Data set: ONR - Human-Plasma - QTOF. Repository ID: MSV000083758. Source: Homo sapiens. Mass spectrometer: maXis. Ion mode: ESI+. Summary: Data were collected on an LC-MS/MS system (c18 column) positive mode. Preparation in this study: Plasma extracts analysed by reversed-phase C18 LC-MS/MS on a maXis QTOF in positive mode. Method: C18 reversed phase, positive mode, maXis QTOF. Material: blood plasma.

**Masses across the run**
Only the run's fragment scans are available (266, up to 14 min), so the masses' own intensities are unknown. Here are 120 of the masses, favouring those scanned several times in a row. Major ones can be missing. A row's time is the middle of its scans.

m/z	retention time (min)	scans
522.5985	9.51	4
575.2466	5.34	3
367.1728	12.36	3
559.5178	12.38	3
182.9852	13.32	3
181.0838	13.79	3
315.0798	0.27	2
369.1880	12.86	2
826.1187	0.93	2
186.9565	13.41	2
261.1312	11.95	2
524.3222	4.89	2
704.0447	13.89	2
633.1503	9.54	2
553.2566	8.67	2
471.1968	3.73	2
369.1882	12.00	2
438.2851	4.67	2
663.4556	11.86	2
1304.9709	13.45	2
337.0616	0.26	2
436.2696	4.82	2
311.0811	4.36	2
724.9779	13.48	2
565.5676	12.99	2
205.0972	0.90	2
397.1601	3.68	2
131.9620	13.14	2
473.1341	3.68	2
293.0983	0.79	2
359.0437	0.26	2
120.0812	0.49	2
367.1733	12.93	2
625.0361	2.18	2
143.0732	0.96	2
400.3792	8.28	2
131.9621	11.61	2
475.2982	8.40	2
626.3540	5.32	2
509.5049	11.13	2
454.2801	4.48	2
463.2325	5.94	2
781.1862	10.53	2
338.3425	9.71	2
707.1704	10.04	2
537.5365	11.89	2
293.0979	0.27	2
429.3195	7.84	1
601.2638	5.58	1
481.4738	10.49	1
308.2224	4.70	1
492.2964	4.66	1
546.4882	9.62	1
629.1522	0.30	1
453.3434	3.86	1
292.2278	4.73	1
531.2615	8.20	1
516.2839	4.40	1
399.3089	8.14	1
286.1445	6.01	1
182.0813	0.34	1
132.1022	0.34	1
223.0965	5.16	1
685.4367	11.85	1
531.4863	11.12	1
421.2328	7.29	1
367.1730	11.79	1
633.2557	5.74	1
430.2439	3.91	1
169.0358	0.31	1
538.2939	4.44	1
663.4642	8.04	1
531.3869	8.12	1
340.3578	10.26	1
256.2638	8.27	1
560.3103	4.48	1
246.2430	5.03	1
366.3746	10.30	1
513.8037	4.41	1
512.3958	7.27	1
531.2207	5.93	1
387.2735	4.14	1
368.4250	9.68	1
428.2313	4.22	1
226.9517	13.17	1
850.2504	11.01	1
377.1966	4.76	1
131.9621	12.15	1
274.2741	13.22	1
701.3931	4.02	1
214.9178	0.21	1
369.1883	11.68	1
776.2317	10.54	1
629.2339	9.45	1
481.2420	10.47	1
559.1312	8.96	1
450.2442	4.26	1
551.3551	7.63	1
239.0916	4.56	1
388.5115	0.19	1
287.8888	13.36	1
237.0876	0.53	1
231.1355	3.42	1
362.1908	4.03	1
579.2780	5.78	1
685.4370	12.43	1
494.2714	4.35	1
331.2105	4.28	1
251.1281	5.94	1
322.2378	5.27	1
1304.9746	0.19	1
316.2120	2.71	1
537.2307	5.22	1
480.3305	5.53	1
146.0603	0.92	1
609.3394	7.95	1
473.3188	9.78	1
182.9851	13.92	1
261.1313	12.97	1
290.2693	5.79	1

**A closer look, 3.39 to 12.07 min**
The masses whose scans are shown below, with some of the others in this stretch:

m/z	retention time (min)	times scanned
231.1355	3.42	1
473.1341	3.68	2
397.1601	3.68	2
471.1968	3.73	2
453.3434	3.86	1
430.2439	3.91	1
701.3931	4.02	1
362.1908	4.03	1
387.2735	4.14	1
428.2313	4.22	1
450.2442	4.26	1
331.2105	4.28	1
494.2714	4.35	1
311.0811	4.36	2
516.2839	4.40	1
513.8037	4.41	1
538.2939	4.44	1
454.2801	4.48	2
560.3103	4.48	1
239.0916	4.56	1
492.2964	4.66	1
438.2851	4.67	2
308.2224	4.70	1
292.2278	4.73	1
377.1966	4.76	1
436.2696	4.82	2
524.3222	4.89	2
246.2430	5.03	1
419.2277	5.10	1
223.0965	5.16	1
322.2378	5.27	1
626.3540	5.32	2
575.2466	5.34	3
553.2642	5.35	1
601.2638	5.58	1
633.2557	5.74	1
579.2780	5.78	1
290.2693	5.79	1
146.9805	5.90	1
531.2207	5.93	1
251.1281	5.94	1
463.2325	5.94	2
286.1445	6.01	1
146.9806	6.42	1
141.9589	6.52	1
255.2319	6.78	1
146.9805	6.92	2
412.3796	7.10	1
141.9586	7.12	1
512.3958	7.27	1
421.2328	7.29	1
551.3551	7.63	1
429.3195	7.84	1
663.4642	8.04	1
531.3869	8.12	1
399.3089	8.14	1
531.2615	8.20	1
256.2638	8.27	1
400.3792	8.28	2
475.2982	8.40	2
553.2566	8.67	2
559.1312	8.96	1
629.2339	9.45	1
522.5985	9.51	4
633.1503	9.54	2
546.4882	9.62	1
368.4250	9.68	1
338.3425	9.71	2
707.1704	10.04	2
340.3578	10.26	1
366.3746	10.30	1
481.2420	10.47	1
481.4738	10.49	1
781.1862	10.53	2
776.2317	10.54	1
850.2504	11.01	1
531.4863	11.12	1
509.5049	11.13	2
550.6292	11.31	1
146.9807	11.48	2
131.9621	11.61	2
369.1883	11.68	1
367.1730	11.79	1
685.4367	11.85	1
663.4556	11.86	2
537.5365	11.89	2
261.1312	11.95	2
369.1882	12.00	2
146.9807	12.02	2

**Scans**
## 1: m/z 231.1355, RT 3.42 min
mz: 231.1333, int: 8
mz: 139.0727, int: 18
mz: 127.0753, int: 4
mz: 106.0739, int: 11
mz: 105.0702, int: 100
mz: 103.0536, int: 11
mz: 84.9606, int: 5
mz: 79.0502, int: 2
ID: Tentatively 2-N-[(2-methylphenyl)methyl]-1,3,5-triazine-2,4,6-triamine, Cc1ccccc1CNc1nc(N)nc(N)n1 (C11H14N6, [M+H]+). Likely class: Benzene and substituted derivatives.
Candidates for C11H14N6 [M+H]+, with the chance of each:
- 2-N-[(2-methylphenyl)methyl]-1,3,5-triazine-2,4,6-triamine, Cc1ccccc1CNc1nc(N)nc(N)n1, p=0.50
- 2-N-[(4-methylphenyl)methyl]-1,3,5-triazine-2,4,6-triamine, Cc1ccc(CNc2nc(N)nc(N)n2)cc1, p=0.04
- something else, p=0.46

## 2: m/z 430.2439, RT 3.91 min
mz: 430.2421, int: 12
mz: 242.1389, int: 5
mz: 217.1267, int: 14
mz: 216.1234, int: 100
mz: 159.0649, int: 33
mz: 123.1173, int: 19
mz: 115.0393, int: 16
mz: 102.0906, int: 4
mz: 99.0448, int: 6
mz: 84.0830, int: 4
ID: [M+H]+ of C21H35NO8, probably COC(=O)CCC(=O)OCCN1C(C)(C)CC(OC(=O)CCC(=O)OC)CC1(C)C. Likely class: Carboxylic acids and derivatives.
Assigned peaks:
- 99.0448 C5H7O2+
- 115.0393 C5H7O3+ (piece *C(=O)CCC(=O)OC)
- 123.1173 C9H15+
- 159.0649 C7H11O4+ (piece *CCOC(=O)CCC(=O)OC)
- 216.1234 C10H18NO4+
- 242.1389 C12H20NO4+
- 430.2421 C21H36NO8+ precursor
Candidates for C21H35NO8 [M+H]+, with the chance of each:
- COC(=O)CCC(=O)OCCN1C(C)(C)CC(OC(=O)CCC(=O)OC)CC1(C)C, p=0.78
- something else, p=0.22

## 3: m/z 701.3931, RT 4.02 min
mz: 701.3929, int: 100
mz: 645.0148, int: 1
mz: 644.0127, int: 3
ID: Ion formula C30H62NaO16+; adduct and structure open. Another ion of the same compound would help confirm this.

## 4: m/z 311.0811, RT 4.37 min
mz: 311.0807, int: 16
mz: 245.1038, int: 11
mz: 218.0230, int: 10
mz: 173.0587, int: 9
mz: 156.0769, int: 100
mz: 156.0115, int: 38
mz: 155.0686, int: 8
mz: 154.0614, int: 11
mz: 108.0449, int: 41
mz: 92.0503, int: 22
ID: [M+H]+ of C12H14N4O4S, probably Sulfadimethoxine, COc1cc(NS(=O)(=O)c2ccc(N)cc2)nc(OC)n1. Likely class: Benzene and substituted derivatives.
Assigned peaks:
- 92.0503 C6H6N+ (piece *c1ccc(N)cc1)
- 108.0449 C6H6NO+
- 154.0614 C6H8N3O2+ (piece *Nc1cc(OC)nc(OC)n1)
- 156.0115 C6H6NO2S+ (piece *S(=O)(=O)c1ccc(N)cc1)
- 156.0769 C6H10N3O2+ (piece *Nc1cc(OC)nc(OC)n1)
- 218.0230 C6H8N3O4S+ (piece *S(=O)(=O)Nc1cc(OC)nc(OC)n1)
- 245.1038 C12H13N4O2+ (loss of H2O2S)
- 311.0807 C12H15N4O4S+ precursor
Candidates for C12H14N4O4S [M+H]+, with the chance of each:
- Sulfadimethoxine, COc1cc(NS(=O)(=O)c2ccc(N)cc2)nc(OC)n1, p=0.79
- sulphamoprine, COc1cc(OC)nc(NS(=O)(=O)c2ccc(N)cc2)n1, p=0.09
- Sulfadoxine, COc1ncnc(NS(=O)(=O)c2ccc(N)cc2)c1OC, p=0.05
- something else, p=0.07

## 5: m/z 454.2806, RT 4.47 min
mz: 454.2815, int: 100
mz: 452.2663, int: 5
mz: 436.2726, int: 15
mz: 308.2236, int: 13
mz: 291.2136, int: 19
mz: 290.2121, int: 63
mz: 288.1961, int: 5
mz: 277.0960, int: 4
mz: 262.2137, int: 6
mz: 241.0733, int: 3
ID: Ion C24H40NO7+, likely [M+H]+ of C24H39NO7; structure open.
Assigned peaks:
- 288.1961 C18H26NO2+
- 290.2121 C18H28NO2+
- 308.2236 C18H30NO3+
- 454.2815 C24H40NO7+ precursor

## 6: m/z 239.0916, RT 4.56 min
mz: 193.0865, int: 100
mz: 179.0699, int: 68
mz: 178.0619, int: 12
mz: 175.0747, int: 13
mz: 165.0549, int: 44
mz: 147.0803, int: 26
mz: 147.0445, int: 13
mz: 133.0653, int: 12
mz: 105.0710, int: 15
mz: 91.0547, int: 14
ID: Ion C12H15O5+, likely [M+H]+ of C12H14O5; structure open.
Assigned peaks:
- 91.0547 C7H7+
- 105.0710 C8H9+
- 133.0653 C9H9O+
- 147.0445 C9H7O2+ (loss of C3H8O3)
- 147.0803 C10H11O+ (loss of C2H4O4)
- 165.0549 C9H9O3+ (loss of C3H6O2)
- 179.0699 C10H11O3+ (loss of C2H4O2)
- 193.0865 C11H13O3+ (loss of CH2O2)
Candidates for C12H14O5 [M+H]+, with the chance of each:
- 3-carboxy-4-methyl-5-propylene-2-furanpropanoic acid, CC=Cc1oc(CCC(=O)O)c(C(=O)O)c1C, p=0.22
- 3,4-dimethyl-5-carboxyethyl-2-furanacrylic acid, Cc1c(C=CC(=O)O)oc(CCC(=O)O)c1C, p=0.05
- something else, p=0.73

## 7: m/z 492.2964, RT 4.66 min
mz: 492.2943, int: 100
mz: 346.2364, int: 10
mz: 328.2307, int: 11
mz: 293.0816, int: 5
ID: Tentative composition C27H42NO7+. A better scan would help confirm this.

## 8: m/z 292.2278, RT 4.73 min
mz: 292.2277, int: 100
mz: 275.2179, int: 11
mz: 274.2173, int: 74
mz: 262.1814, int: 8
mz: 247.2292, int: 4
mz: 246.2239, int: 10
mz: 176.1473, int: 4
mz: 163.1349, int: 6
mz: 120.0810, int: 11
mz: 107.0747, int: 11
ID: Ion C18H30NO2+, likely [M+H]+ of C18H29NO2; structure open. A better scan would help confirm this.
Assigned peaks:
- 120.0810 C8H10N+
- 262.1814 C16H24NO2+ (loss of C2H6)
- 274.2173 C18H28NO+ (loss of H2O)
- 292.2277 C18H30NO2+ precursor

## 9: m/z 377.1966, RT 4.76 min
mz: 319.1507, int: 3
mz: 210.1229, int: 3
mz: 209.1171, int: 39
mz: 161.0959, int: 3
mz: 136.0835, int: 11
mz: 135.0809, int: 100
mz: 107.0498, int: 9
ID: [M+H]+ of C21H28O6, probably Bisphenol A bis(2,3-dihydroxypropyl) ether, CC(C)(c1ccc(OCC(O)CO)cc1)c1ccc(OCC(O)CO)cc1. Likely class: Benzene and substituted derivatives.
Assigned peaks:
- 107.0498 C7H7O+
- 135.0809 C9H11O+
- 209.1171 C12H17O3+ (piece *C(C)(C)c1ccc(OCC(O)CO)cc1)
Candidates for C21H28O6 [M+H]+, with the chance of each:
- Bisphenol A bis(2,3-dihydroxypropyl) ether, CC(C)(c1ccc(OCC(O)CO)cc1)c1ccc(OCC(O)CO)cc1, p=0.85
- something else, p=0.15

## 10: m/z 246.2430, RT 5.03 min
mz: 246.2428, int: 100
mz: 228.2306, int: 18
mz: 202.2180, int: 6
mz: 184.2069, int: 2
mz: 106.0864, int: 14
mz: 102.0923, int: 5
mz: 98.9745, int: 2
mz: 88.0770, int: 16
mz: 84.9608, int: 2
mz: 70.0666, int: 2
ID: Ion formula C14H32NO2+; adduct and structure open. A better scan would help confirm this.
Assigned peaks:
- 184.2069 C12H26N+ (loss of C2H6O2)
- 202.2180 C12H28NO+ (loss of C2H4O)
- 246.2428 C14H32NO2+ precursor

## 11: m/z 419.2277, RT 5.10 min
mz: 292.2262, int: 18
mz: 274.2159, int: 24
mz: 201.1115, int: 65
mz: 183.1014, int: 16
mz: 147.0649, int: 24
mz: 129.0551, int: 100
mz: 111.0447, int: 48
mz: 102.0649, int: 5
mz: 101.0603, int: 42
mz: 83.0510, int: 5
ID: Tentatively (AA-BD)2 linear, O=C(O)CCCCC(=O)OCCCCOC(=O)CCCCC(=O)OCCCCO (C20H34O9, [M+H]+). Likely class: Hydroxy acids and derivatives.
Assigned peaks:
- 101.0603 C5H9O2+
- 111.0447 C6H7O2+
- 129.0551 C6H9O3+
- 147.0649 C6H11O4+
- 183.1014 C10H15O3+
Candidates for C20H34O9 [M+H]+, with the chance of each:
- (AA-BD)2 linear, O=C(O)CCCCC(=O)OCCCCOC(=O)CCCCC(=O)OCCCCO, p=0.60
- something else, p=0.40

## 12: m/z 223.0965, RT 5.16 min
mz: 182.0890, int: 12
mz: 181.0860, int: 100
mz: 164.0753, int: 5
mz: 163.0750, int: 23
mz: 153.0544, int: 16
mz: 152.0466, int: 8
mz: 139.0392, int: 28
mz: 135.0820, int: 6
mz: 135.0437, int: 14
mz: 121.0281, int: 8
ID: Tentative composition C12H15O4+. This spectrum alone may not be enough to confirm it.
Assigned peaks:
- 121.0281 C7H5O2+
- 135.0437 C8H7O2+ (loss of C4H8O2)
- 139.0392 C7H7O3+ (loss of C5H8O)
- 153.0544 C8H9O3+ (loss of C4H6O)
- 163.0750 C10H11O2+ (loss of C2H4O2)
- 181.0860 C10H13O3+ (loss of C2H2O)

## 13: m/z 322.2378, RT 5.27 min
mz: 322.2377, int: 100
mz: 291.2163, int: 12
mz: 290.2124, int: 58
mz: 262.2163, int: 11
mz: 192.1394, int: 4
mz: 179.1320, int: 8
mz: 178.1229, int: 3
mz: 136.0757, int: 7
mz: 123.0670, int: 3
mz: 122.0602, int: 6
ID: [M+H]+ of C19H31NO3; a weak lead is methyl 12-(5-hydroxy-6-methyl-2-pyridinyl)dodecanoate, COC(=O)CCCCCCCCCCCc1ccc(O)c(C)n1 or something close to it.
Assigned peaks:
- 122.0602 C7H8NO+
- 136.0757 C8H10NO+
- 178.1229 C11H16NO+
- 179.1320 C11H17NO+•
- 192.1394 C12H18NO+
- 290.2124 C18H28NO2+ (loss of CH4O)
- 322.2377 C19H32NO3+ precursor
Candidates for C19H31NO3 [M+H]+, with the chance of each:
- methyl 12-(5-hydroxy-6-methyl-2-pyridinyl)dodecanoate, COC(=O)CCCCCCCCCCCc1ccc(O)c(C)n1, p=0.27
- something else, p=0.73

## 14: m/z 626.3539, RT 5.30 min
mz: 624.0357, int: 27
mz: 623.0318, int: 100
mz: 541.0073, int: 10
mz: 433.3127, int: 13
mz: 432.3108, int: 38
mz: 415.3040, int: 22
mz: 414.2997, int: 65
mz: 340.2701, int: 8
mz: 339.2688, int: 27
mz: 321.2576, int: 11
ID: Ion formula C32H52NO11+; adduct and structure open.

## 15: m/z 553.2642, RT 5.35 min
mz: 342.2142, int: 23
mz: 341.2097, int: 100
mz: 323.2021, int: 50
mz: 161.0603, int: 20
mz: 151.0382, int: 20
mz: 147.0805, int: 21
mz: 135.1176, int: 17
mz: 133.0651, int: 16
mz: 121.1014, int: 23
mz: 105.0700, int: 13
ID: Tentative composition C28H41O11+. Another ion of the same compound would help confirm this.

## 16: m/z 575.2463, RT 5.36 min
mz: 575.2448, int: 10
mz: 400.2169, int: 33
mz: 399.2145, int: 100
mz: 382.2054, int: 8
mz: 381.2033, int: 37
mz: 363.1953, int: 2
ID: Ion C28H40NaO11+, likely [M+Na]+ of C28H40O11; structure open.
Assigned peaks:
- 399.2145 C22H32NaO5+
- 575.2448 C28H40NaO11+ precursor

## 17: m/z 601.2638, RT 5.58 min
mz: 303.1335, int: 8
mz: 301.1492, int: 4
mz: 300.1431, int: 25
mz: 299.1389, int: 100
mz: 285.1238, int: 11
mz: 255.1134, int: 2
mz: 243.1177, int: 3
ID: Ion formula C33H37N4O7+; adduct and structure open.

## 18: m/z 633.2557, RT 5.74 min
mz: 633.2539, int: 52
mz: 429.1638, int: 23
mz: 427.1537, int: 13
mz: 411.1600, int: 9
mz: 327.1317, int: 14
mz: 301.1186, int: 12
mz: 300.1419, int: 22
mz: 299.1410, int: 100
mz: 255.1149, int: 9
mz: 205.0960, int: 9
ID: Tentative composition C33H37N4O9+.

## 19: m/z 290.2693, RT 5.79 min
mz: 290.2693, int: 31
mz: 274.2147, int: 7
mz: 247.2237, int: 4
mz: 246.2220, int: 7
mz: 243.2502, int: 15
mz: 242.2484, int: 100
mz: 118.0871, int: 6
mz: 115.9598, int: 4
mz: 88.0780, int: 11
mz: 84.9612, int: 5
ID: Tentative composition C16H36NO3+. Another ion of the same compound would help confirm this.
Assigned peaks:
- 118.0871 C5H12NO2+
- 242.2484 C15H32NO+ (loss of CH4O2)
- 290.2693 C16H36NO3+ precursor

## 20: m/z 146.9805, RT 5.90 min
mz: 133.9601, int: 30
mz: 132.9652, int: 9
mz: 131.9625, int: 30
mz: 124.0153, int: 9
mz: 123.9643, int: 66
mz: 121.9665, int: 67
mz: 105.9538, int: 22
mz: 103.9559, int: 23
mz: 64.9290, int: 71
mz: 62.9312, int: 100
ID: Likely inorganic or metal-containing ion.

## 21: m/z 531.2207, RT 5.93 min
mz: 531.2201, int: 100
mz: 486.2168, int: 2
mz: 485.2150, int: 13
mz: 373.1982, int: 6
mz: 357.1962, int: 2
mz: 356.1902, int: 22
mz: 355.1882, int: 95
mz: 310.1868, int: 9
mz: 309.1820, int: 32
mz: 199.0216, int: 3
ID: Ion C26H36NaO10+, likely [M+Na]+ of C26H36O10; structure open.
Assigned peaks:
- 355.1882 C20H28NaO4+
- 485.2150 C25H34NaO8+ (loss of CH2O2)
- 531.2201 C26H36NaO10+ precursor

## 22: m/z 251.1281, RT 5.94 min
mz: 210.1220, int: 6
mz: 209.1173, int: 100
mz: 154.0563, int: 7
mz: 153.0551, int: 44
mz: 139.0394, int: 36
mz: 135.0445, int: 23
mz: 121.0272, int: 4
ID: Ion C14H19O4+, likely [M+H]+ of C14H18O4; structure open.
Assigned peaks:
- 135.0445 C8H7O2+
- 139.0394 C7H7O3+
- 153.0551 C8H9O3+ (loss of C6H10O)
- 209.1173 C12H17O3+ (loss of C2H2O)

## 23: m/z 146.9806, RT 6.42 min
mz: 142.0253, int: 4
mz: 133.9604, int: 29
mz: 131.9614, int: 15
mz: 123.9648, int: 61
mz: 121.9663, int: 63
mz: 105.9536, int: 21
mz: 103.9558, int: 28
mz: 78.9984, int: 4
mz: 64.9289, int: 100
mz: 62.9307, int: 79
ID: Likely inorganic or metal-containing ion.

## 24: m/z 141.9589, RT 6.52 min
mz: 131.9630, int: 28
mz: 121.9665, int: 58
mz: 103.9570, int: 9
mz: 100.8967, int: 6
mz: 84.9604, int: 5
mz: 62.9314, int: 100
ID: Likely inorganic or metal-containing ion.

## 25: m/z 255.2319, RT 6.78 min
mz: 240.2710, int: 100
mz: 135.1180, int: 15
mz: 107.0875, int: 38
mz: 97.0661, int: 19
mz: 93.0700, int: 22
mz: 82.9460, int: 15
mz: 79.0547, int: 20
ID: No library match. No confident formula.

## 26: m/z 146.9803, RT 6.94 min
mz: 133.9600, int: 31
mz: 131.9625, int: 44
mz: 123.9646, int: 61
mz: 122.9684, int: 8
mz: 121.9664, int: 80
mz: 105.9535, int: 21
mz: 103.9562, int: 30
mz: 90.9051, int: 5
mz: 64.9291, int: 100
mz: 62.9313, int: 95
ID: Likely inorganic or metal-containing ion.

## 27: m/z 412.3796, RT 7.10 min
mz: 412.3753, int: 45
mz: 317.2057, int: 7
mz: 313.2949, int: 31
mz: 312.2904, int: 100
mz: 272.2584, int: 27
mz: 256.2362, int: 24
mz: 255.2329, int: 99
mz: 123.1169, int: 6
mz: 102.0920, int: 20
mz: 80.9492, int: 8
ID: Ion C25H50NO3+, likely [M+H]+ of C25H49NO3; structure open. Likely class: Fatty Acyls.
Assigned peaks:
- 102.0920 C5H12NO+
- 123.1169 C9H15+
- 255.2329 C16H31O2+
- 272.2584 C16H34NO2+
- 312.2904 C19H38NO2+
- 412.3753 C25H50NO3+ precursor
Candidates for C25H49NO3 [M+H]+, with the chance of each:
- CCCCCCCCCCCCCC(=O)OCCN1C(C)(C)CC(O)CC1(C)C (in silico), p=0.18
- something else, p=0.82

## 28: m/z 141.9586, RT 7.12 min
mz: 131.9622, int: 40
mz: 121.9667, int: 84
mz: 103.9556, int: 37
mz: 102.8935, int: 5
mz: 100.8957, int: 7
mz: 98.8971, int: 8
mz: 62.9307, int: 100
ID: Likely inorganic or metal-containing ion.

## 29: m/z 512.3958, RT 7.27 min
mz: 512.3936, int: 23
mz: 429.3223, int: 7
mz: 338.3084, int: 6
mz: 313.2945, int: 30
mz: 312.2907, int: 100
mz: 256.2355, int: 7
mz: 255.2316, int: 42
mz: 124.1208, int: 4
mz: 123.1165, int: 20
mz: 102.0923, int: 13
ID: Ion C29H54NO6+, likely [M+H]+ of C29H53NO6; structure open.
Assigned peaks:
- 102.0923 C5H12NO+
- 123.1165 C9H15+
- 312.2907 C19H38NO2+
- 429.3223 C24H45O6+ (loss of C5H9N)
- 512.3936 C29H54NO6+ precursor
Candidates for C29H53NO6 [M+H]+, with the chance of each:
- CCCCCCCCCCCCCC(=O)OCCN1C(C)(C)CC(OC(=O)CCC(=O)O)CC1(C)C (in silico), p=0.17
- something else, p=0.83

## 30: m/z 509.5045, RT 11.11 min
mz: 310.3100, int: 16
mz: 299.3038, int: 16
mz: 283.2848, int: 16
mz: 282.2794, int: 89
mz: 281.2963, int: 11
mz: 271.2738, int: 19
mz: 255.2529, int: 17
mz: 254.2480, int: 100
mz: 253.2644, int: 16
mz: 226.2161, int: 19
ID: Ion C32H65N2O2+, likely [M+H]+ of C32H64N2O2; structure open. A better scan would help confirm this.
Assigned peaks:
- 253.2644 C16H33N2+
- 254.2480 C16H32NO+
- 281.2963 C18H37N2+
- 282.2794 C18H36NO+

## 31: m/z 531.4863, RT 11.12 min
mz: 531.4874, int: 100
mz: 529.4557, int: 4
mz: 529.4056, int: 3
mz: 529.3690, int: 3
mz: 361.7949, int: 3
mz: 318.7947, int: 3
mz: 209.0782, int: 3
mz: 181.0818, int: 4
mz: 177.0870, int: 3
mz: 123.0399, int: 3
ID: Appears at about the same time as scan 30, and together they fit one molecule, C32H64N2O2, as [M+H]+ there and [M+Na]+ here. That would make the ion C32H64N2NaO2+.

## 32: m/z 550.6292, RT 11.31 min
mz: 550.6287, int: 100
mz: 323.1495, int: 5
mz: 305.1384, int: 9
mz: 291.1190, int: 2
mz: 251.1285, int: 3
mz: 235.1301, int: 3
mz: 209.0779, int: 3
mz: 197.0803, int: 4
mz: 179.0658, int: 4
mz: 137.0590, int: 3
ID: Tentative composition C38H80N+.

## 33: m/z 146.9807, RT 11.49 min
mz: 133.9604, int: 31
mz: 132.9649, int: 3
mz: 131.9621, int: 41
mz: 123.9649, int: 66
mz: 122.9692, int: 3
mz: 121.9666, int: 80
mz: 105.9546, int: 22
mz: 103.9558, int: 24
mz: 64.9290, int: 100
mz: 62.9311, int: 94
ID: Likely inorganic or metal-containing ion.

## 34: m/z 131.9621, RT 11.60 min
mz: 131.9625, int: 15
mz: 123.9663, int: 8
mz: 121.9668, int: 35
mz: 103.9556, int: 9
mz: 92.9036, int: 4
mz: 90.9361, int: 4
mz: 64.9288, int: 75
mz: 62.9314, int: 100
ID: Likely inorganic or metal-containing ion.

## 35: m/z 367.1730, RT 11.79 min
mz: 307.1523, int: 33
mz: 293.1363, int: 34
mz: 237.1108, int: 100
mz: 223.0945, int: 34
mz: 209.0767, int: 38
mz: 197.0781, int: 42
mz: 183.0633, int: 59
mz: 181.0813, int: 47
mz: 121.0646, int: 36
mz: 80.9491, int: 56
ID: Tentative composition C17H28NaO7+. This spectrum alone may not be enough to confirm it.

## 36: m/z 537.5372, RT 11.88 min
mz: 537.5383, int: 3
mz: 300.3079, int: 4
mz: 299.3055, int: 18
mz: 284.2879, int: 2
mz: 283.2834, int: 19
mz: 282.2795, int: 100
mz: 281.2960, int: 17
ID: [M+H]+ of C34H68N2O2; a weak lead is N-[2-(hexadecanoylamino)ethyl]hexadecanamide, CCCCCCCCCCCCCCCC(=O)NCCNC(=O)CCCCCCCCCCCCCCC or something close to it. Likely class: Fatty Acyls.
Assigned peaks:
- 281.2960 C18H37N2+
- 282.2795 C18H36NO+
- 537.5383 C34H69N2O2+ precursor

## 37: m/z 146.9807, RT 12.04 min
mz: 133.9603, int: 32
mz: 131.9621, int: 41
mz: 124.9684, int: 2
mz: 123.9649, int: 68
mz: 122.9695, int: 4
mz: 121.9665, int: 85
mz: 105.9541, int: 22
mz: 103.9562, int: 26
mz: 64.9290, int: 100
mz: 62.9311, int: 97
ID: Likely inorganic or metal-containing ion.

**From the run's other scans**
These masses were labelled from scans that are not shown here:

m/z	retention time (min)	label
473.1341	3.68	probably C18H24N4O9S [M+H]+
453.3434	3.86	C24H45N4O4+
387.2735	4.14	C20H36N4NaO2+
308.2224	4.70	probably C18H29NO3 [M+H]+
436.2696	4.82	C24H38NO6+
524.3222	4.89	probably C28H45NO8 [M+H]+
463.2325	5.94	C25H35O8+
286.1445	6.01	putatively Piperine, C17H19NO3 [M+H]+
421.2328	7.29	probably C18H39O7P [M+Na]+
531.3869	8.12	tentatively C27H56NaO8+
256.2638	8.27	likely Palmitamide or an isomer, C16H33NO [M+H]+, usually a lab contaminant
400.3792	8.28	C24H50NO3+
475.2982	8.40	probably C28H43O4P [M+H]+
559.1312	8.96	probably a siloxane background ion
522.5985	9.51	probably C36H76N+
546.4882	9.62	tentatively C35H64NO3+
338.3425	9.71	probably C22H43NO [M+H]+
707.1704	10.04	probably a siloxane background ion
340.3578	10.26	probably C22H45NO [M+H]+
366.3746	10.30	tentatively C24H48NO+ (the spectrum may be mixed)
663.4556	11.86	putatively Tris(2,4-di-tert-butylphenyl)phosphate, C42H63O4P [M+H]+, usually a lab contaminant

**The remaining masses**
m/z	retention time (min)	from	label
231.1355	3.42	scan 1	tentatively 2-N-[(2-methylphenyl)methyl]-1,3,5-triazine-2,4,6-triamine, C11H14N6 [M+H]+
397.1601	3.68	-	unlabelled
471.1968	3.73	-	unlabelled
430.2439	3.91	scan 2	likely COC(=O)CCC(=O)OCCN1C(C)(C)CC(OC(=O)CCC(=O)OC)CC1(C)C, C21H35NO8 [M+H]+, usually a lab contaminant
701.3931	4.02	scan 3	probably C30H62NaO16+
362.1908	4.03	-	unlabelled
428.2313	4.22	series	likely a PEG-type polymer or detergent, in a series with steps of C2H4O
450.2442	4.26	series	likely a PEG-type polymer or detergent, in a series with steps of C2H4O
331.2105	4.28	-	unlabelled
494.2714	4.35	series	likely a PEG-type polymer or detergent, in a series with steps of C2H4O
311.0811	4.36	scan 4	likely Sulfadimethoxine, C12H14N4O4S [M+H]+, often an added standard
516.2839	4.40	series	likely a PEG-type polymer or detergent, in a series with steps of C2H4O
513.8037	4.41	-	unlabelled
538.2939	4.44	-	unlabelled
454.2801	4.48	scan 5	probably C24H39NO7 [M+H]+
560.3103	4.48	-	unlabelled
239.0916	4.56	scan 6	probably C12H14O5 [M+H]+
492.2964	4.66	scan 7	tentatively C27H42NO7+
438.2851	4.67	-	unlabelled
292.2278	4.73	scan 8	probably C18H29NO2 [M+H]+
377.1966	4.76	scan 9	likely Bisphenol A bis(2,3-dihydroxypropyl) ether, C21H28O6 [M+H]+, usually a lab contaminant
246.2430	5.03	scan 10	probably C14H32NO2+
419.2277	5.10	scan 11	tentatively (AA-BD)2 linear, C20H34O9 [M+H]+, usually a lab contaminant
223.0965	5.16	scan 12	tentatively C12H15O4+
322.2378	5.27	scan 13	tentatively methyl 12-(5-hydroxy-6-methyl-2-pyridinyl)dodecanoate or an isomer, C19H31NO3 [M+H]+
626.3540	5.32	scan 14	probably C32H52NO11+
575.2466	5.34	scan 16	probably C28H40O11 [M+Na]+
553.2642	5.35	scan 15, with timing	probably [M+H]+ of the molecule that gives 575.2466 (C28H40O11)
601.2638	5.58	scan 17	probably C33H37N4O7+
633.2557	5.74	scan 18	tentatively C33H37N4O9+
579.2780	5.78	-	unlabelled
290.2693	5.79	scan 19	tentatively C16H36NO3+
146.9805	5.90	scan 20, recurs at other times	probably an inorganic or metal-containing ion (perhaps background, or a peak's tail)
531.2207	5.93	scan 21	probably C26H36O10 [M+Na]+
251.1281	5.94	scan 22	probably C14H18O4 [M+H]+
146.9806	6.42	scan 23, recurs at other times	probably an inorganic or metal-containing ion (perhaps background, or a peak's tail)
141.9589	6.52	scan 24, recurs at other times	probably an inorganic or metal-containing ion (perhaps background, or a peak's tail)
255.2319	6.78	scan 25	unlabelled
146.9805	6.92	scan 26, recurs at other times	probably an inorganic or metal-containing ion (perhaps background, or a peak's tail)
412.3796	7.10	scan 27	probably C25H49NO3 [M+H]+
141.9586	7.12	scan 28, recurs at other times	probably an inorganic or metal-containing ion (perhaps background, or a peak's tail)
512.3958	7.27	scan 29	probably C29H53NO6 [M+H]+
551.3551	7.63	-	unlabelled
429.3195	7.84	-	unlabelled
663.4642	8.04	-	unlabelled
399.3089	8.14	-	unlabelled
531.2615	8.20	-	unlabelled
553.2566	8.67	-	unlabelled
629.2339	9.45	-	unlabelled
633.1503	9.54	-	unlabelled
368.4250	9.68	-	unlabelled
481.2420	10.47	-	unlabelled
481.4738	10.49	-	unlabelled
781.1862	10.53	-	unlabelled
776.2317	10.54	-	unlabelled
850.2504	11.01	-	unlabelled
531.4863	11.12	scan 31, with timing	probably [M+Na]+ of the molecule that gives 509.5049 (C32H64N2O2)
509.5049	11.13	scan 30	probably C32H64N2O2 [M+H]+
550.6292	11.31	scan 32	tentatively C38H80N+
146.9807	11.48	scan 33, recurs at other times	probably an inorganic or metal-containing ion (perhaps background, or a peak's tail)
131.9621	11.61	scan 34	probably an inorganic or metal-containing ion
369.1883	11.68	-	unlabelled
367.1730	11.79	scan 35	tentatively C17H28NaO7+
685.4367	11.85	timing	probably [M+Na]+ of the molecule that gives 663.4556 (putatively Tris(2,4-di-tert-butylphenyl)phosphate), usually a lab contaminant
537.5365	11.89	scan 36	tentatively N-[2-(hexadecanoylamino)ethyl]hexadecanamide or an isomer, C34H68N2O2 [M+H]+, usually a lab contaminant
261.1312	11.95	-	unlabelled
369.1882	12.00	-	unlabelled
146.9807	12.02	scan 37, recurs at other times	probably an inorganic or metal-containing ion (perhaps background, or a peak's tail)

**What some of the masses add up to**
- At 5.34 min, 2 masses probably come from one molecule, C28H40O11: 575.2466 [M+Na]+ and 553.2642 [M+H]+.
- At 11.13 min, 2 masses probably come from one molecule, C32H64N2O2: 509.5049 [M+H]+ and 531.4863 [M+Na]+.
- At 11.86 min, 2 masses probably come from one molecule, putatively Tris(2,4-di-tert-butylphenyl)phosphate (C42H63O4P), usually a lab contaminant: 663.4556 [M+H]+ and 685.4367 [M+Na]+.